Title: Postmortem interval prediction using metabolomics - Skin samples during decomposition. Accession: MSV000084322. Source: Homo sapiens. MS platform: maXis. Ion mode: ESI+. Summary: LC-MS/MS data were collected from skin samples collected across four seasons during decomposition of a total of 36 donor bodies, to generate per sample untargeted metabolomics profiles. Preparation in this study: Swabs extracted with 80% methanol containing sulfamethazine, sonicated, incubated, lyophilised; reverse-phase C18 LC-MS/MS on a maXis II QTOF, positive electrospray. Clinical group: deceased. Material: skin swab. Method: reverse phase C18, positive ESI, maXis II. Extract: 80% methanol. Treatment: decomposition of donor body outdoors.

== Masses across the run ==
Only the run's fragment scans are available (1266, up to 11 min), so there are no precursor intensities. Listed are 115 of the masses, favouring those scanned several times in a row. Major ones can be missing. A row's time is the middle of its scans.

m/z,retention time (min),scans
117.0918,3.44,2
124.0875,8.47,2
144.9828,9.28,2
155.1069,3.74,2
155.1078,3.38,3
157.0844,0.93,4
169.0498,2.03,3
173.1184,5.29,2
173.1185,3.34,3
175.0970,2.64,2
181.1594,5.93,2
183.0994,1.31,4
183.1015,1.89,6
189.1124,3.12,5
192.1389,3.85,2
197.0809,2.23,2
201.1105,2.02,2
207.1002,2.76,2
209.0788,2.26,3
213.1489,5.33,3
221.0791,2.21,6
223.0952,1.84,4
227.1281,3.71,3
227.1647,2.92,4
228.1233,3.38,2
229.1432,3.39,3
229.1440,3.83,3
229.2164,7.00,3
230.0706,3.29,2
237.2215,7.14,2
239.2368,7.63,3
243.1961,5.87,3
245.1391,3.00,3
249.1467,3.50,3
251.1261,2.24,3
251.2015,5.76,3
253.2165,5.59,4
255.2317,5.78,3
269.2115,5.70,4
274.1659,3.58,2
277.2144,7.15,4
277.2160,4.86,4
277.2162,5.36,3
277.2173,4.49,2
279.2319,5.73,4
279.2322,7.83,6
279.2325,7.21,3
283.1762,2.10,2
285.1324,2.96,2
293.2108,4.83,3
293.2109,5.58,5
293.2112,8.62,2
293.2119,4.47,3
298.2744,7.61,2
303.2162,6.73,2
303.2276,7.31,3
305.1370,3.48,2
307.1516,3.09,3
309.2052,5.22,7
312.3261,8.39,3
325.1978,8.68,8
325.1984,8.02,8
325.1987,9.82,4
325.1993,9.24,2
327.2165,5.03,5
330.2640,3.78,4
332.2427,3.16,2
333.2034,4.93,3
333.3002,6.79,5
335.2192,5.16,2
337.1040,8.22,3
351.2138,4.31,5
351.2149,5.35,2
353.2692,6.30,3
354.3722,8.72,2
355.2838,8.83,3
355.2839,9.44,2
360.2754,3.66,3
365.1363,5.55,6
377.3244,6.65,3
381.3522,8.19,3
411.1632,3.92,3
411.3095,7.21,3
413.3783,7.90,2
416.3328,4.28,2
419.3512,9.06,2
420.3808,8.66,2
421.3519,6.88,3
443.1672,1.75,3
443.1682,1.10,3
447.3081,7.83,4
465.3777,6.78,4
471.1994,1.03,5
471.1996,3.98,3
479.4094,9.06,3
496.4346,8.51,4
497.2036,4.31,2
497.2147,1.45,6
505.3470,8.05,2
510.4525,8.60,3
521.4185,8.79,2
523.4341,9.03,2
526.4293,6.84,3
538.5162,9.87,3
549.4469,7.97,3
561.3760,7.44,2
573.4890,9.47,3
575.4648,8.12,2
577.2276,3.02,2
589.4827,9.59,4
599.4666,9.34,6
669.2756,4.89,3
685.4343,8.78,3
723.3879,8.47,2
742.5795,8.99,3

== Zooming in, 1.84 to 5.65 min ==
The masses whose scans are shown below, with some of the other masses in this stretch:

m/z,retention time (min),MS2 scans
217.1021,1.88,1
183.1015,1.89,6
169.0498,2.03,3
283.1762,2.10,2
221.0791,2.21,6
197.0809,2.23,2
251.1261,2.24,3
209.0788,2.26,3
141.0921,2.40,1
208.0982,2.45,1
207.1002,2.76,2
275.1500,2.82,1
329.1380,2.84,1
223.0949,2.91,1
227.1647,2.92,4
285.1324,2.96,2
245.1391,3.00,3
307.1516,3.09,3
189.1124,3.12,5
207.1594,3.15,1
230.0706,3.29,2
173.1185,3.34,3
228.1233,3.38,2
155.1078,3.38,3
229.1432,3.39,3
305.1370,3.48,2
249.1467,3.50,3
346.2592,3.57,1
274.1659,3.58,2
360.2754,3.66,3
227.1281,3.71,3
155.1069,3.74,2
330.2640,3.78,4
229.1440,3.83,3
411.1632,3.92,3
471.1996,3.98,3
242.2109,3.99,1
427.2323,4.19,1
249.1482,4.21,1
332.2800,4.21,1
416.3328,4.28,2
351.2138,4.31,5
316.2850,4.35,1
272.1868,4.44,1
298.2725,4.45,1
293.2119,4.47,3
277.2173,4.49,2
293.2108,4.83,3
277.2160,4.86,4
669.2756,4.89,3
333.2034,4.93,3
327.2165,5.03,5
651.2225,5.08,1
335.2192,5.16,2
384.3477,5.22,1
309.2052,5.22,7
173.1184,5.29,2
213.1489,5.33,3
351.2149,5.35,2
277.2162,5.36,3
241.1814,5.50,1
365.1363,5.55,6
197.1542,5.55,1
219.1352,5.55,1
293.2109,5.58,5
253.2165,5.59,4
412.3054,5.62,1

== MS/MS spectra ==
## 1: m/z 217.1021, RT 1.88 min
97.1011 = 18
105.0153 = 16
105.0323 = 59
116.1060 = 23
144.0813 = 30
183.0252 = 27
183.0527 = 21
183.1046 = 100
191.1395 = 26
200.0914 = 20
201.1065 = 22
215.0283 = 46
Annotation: By mass alone: 97.1011 C7H13+. No confident formula. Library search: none.

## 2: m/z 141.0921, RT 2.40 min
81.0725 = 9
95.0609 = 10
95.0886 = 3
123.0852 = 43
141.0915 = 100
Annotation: Ion formula C8H13O2+; adduct and structure open. A better scan would help confirm this.

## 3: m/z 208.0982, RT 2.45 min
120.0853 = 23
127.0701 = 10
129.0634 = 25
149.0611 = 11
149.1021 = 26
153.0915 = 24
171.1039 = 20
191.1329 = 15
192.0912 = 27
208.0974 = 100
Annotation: Tentative composition C11H14NO3+. A better scan would help confirm this.

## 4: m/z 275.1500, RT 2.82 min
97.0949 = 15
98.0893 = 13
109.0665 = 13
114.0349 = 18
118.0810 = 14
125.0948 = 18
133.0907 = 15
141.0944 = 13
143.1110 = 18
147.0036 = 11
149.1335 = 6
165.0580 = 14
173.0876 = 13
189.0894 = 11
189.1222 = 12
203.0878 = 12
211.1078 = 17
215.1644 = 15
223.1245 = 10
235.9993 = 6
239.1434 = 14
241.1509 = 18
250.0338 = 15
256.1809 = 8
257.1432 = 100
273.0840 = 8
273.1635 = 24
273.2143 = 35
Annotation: By mass alone: 149.1335 C11H17+, 109.0665 C7H9O+. No confident formula. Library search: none.

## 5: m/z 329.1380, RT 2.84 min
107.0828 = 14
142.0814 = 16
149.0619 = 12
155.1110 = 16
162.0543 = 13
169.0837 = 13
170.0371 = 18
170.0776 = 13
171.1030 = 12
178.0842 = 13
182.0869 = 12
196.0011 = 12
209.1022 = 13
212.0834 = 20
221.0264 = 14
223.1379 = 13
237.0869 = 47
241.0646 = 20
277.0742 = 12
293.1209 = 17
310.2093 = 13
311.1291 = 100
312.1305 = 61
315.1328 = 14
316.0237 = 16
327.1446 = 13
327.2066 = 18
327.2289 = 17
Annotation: Tentative composition C19H21O5+. A better scan would help confirm this. Some main peaks are unassigned, so the spectrum may be mixed.

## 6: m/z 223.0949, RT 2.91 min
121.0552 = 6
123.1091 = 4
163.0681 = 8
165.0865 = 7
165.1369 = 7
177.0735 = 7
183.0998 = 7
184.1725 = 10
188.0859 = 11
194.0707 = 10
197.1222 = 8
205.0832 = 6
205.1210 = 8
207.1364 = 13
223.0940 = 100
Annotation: Tentative composition C10H16NaO4+. Another ion of the same compound would help confirm this.

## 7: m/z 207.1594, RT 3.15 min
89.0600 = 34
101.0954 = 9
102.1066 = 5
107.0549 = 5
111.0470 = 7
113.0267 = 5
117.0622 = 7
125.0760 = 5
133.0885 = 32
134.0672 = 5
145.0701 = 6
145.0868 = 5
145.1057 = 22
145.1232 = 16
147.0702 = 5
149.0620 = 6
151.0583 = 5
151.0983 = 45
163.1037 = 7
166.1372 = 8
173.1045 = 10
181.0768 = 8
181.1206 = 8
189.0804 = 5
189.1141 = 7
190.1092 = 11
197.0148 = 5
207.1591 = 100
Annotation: Losses from the precursor: C4H8 to 151.0983. By mass alone: 89.0600 C4H9O2+. Possible markers: 89.0600 (polyethylene glycol unit). No confident formula. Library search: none.

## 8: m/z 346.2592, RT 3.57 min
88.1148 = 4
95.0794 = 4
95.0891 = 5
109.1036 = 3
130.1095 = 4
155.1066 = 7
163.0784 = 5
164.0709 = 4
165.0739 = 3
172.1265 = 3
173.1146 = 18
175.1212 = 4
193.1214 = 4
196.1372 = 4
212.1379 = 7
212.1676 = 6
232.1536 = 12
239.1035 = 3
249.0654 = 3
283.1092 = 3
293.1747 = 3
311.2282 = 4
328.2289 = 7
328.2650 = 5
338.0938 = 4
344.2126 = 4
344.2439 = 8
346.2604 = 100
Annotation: Tentative composition C18H36NO5+. A better scan would help confirm this.

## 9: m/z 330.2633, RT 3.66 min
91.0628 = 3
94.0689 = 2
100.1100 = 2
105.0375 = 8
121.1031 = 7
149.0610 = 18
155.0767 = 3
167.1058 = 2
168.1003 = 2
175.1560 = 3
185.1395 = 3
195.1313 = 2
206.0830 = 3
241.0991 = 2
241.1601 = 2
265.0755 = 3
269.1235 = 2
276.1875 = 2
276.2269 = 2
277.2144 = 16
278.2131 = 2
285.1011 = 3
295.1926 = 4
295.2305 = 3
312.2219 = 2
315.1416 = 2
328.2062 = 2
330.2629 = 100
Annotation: Tentative composition C18H36NO4+.

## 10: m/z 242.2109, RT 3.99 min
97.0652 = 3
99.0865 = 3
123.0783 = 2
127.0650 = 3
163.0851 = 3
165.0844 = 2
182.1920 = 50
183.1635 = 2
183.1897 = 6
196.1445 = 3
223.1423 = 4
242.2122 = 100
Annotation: Tentative composition C14H28NO2+. (p = 0.54).
Peaks: m/z 242.2122 precursor; m/z 182.1920 C12H24N+ (loss of C2H4O2); m/z 97.0652 C6H9O+ (loss of C8H19NO)

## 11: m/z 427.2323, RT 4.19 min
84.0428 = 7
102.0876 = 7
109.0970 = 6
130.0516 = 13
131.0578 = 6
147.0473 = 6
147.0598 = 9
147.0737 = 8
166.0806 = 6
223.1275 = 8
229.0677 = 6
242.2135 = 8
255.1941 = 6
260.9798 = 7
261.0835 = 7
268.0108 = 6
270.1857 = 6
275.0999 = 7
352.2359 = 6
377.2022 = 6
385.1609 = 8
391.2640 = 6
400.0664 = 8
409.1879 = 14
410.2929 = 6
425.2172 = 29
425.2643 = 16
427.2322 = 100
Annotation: Tentative composition C20H36NaO8+. Another ion of the same compound would help confirm this.

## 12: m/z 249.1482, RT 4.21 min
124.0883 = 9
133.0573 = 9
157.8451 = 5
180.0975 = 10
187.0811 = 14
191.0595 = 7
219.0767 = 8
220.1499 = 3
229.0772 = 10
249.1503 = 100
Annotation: Tentative composition C15H21O3+. A better scan would help confirm this.

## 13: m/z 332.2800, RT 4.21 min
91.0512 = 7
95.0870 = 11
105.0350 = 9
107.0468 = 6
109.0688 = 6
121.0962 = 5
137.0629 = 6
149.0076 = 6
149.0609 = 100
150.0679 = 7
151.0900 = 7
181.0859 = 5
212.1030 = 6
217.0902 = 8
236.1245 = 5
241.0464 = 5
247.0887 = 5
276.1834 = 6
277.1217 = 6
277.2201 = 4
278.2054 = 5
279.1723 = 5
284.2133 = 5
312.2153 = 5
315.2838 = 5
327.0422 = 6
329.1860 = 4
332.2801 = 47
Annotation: Tentative composition C18H38NO4+. Another ion of the same compound would help confirm this.

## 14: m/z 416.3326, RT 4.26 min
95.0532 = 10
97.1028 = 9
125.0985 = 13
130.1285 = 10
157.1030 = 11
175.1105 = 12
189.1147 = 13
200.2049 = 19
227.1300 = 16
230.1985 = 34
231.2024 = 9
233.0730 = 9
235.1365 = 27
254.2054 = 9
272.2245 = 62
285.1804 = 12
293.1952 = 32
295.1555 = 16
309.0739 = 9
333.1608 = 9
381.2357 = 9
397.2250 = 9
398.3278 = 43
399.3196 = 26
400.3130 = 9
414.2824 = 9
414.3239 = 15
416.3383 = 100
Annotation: Tentative composition C23H46NO5+. A better scan would help confirm this.

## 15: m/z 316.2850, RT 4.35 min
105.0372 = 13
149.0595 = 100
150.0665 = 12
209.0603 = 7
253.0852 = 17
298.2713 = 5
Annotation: Tentative composition C18H38NO3+. A better scan would help confirm this.

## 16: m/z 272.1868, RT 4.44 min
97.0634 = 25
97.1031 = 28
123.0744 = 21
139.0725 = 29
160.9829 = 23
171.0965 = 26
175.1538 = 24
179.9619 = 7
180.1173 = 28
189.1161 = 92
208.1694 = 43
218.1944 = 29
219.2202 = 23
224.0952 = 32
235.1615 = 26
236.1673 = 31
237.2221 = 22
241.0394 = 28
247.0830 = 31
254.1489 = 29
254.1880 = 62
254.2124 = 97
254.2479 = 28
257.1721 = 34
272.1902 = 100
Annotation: Tentative composition C14H26NO4+. A better scan would help confirm this.

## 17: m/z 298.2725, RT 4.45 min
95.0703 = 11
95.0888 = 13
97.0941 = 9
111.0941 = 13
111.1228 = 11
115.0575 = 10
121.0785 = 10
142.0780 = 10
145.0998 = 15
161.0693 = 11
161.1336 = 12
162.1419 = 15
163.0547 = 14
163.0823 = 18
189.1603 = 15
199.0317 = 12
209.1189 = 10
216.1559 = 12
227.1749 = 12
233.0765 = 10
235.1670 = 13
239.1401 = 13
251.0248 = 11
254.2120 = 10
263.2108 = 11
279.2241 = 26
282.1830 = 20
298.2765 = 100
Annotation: Tentative composition C18H36NO2+. Some main peaks are unassigned, so the spectrum may be mixed.

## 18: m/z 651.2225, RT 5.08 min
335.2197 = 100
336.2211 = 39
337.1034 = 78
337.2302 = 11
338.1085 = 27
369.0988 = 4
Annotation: Ion formula C36H36NaO10+; adduct and structure open.

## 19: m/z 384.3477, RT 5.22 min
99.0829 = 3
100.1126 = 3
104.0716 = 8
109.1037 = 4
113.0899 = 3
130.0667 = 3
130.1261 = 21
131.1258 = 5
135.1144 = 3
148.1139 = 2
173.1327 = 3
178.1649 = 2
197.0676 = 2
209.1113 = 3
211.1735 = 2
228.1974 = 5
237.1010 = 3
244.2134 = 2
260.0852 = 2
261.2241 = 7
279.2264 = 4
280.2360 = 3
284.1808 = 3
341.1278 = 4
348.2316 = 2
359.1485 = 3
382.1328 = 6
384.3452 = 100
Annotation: Tentative composition C23H46NO3+. A better scan would help confirm this.

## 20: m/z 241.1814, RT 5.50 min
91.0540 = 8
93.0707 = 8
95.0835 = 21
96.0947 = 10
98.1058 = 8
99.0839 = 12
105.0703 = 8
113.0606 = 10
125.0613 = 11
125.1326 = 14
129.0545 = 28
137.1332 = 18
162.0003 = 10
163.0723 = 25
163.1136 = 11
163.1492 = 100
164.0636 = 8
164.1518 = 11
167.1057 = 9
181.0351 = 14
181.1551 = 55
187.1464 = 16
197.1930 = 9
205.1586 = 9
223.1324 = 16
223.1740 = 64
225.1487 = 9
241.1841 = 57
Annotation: By mass alone: 163.1492 C12H19+, 137.1332 C10H17+, 125.1326 C9H17+, 125.0613 C7H9O2+, 93.0707 C7H9+. No confident formula. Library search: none.

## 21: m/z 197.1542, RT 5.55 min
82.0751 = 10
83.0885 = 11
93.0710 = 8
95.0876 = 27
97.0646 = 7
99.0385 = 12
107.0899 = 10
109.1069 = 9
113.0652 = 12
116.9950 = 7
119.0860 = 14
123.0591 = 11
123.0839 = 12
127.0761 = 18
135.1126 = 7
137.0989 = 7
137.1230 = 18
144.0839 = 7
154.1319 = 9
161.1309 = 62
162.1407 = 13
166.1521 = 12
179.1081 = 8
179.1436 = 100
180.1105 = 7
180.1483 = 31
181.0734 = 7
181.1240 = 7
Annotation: Likely formula C12H20O2 ([M+H]+, ion C12H21O2+). (p = 0.90). Class: Lactones.
Peaks: m/z 181.1240 C11H17O2+ (loss of CH4); m/z 179.1436 C12H19O+ (loss of H2O); m/z 161.1309 C12H17+ (loss of 2 H2O); m/z 127.0761 C7H11O2+ (loss of C5H10); m/z 119.0860 C9H11+; m/z 97.0646 C6H9O+ (loss of C6H12O); m/z 93.0710 C7H9+ (loss of C5H12O2)
Possible structures for C12H20O2 [M+H]+ (probability): 6-Dodecen-4-olide, CCCCCC=CCC1CCC(=O)O1: 31%; CC1OC2CCCCC(=O)C2(C)C1C: 15%; 8-methyl-5-propan-2-yl-1-oxaspiro[3.5]nonan-2-one, CC1CCC(C(C)C)C2(CC(=O)O2)C1: 12%; not listed: 42%

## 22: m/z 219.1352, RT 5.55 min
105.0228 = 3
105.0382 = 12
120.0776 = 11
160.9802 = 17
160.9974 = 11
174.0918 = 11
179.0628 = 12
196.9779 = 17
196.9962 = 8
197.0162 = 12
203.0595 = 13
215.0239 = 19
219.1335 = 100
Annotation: Elutes with scan 21, and the two masses fit one molecule, C12H20O2, as [M+H]+ there and [M+Na]+ here. That would make the ion C12H20NaO2+.

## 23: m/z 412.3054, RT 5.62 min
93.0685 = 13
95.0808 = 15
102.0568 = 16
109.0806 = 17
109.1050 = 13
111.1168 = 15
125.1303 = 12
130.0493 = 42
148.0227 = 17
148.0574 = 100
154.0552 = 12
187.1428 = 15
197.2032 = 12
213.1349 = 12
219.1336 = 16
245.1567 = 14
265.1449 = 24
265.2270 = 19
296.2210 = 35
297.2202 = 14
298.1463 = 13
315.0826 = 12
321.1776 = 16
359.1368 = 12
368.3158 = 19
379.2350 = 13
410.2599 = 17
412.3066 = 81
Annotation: Tentative composition C23H42NO5+. Some main peaks are unassigned, so the spectrum may be mixed.

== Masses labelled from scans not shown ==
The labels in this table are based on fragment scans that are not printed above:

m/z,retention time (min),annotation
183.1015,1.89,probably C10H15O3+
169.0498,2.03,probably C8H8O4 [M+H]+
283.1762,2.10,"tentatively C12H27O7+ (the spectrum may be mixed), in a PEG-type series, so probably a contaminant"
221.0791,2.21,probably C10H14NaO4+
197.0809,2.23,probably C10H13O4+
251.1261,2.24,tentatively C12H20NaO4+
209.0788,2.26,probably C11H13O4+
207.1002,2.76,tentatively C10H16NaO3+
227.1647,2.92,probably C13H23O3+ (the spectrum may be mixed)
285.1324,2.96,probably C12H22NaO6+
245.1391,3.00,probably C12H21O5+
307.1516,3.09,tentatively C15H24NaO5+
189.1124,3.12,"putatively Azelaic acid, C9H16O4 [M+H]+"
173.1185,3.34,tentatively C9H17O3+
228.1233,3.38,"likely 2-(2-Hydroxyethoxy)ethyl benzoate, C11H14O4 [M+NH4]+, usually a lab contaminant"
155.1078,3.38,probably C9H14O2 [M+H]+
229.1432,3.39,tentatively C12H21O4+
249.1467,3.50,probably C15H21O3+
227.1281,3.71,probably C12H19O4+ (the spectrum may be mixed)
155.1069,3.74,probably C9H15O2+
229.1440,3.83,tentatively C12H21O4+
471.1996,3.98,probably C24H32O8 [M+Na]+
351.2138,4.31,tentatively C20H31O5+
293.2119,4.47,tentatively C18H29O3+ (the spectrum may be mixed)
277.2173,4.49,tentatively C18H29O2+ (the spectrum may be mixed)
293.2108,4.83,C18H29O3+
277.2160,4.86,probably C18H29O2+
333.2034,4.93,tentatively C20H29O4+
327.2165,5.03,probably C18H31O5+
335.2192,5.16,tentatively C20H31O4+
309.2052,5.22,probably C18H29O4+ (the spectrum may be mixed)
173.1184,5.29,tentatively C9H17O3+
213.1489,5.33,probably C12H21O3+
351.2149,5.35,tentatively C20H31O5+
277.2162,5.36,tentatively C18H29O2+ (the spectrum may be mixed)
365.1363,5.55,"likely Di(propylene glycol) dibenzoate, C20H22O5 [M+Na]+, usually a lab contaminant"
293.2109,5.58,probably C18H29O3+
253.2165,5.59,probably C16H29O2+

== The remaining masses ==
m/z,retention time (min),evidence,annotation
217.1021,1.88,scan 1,unassigned
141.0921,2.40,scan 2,probably C8H13O2+
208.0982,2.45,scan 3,tentatively C11H14NO3+
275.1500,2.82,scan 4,unassigned
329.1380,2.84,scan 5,tentatively C19H21O5+ (the spectrum may be mixed)
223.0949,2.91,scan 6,tentatively C10H16NaO4+
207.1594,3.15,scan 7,unassigned
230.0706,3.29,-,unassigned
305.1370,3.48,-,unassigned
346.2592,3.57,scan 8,tentatively C18H36NO5+
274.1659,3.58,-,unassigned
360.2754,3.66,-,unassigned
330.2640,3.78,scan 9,tentatively C18H36NO4+
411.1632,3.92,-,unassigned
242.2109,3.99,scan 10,tentatively C14H28NO2+
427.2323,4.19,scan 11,tentatively C20H36NaO8+
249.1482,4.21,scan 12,tentatively C15H21O3+
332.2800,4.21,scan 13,tentatively C18H38NO4+
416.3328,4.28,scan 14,tentatively C23H46NO5+
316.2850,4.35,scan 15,tentatively C18H38NO3+
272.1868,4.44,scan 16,tentatively C14H26NO4+
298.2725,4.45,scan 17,tentatively C18H36NO2+ (the spectrum may be mixed)
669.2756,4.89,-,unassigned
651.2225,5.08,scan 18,probably C36H36NaO10+
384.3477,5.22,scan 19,tentatively C23H46NO3+
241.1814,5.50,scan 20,unassigned
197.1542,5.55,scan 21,probably C12H20O2 [M+H]+
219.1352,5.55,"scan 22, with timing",probably [M+Na]+ of the molecule that gives 197.1542 (C12H20O2)
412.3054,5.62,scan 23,tentatively C23H42NO5+ (the spectrum may be mixed)

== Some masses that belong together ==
- At 5.55 min, 2 masses probably come from one molecule, C12H20O2: 197.1542 [M+H]+ and 219.1352 [M+Na]+.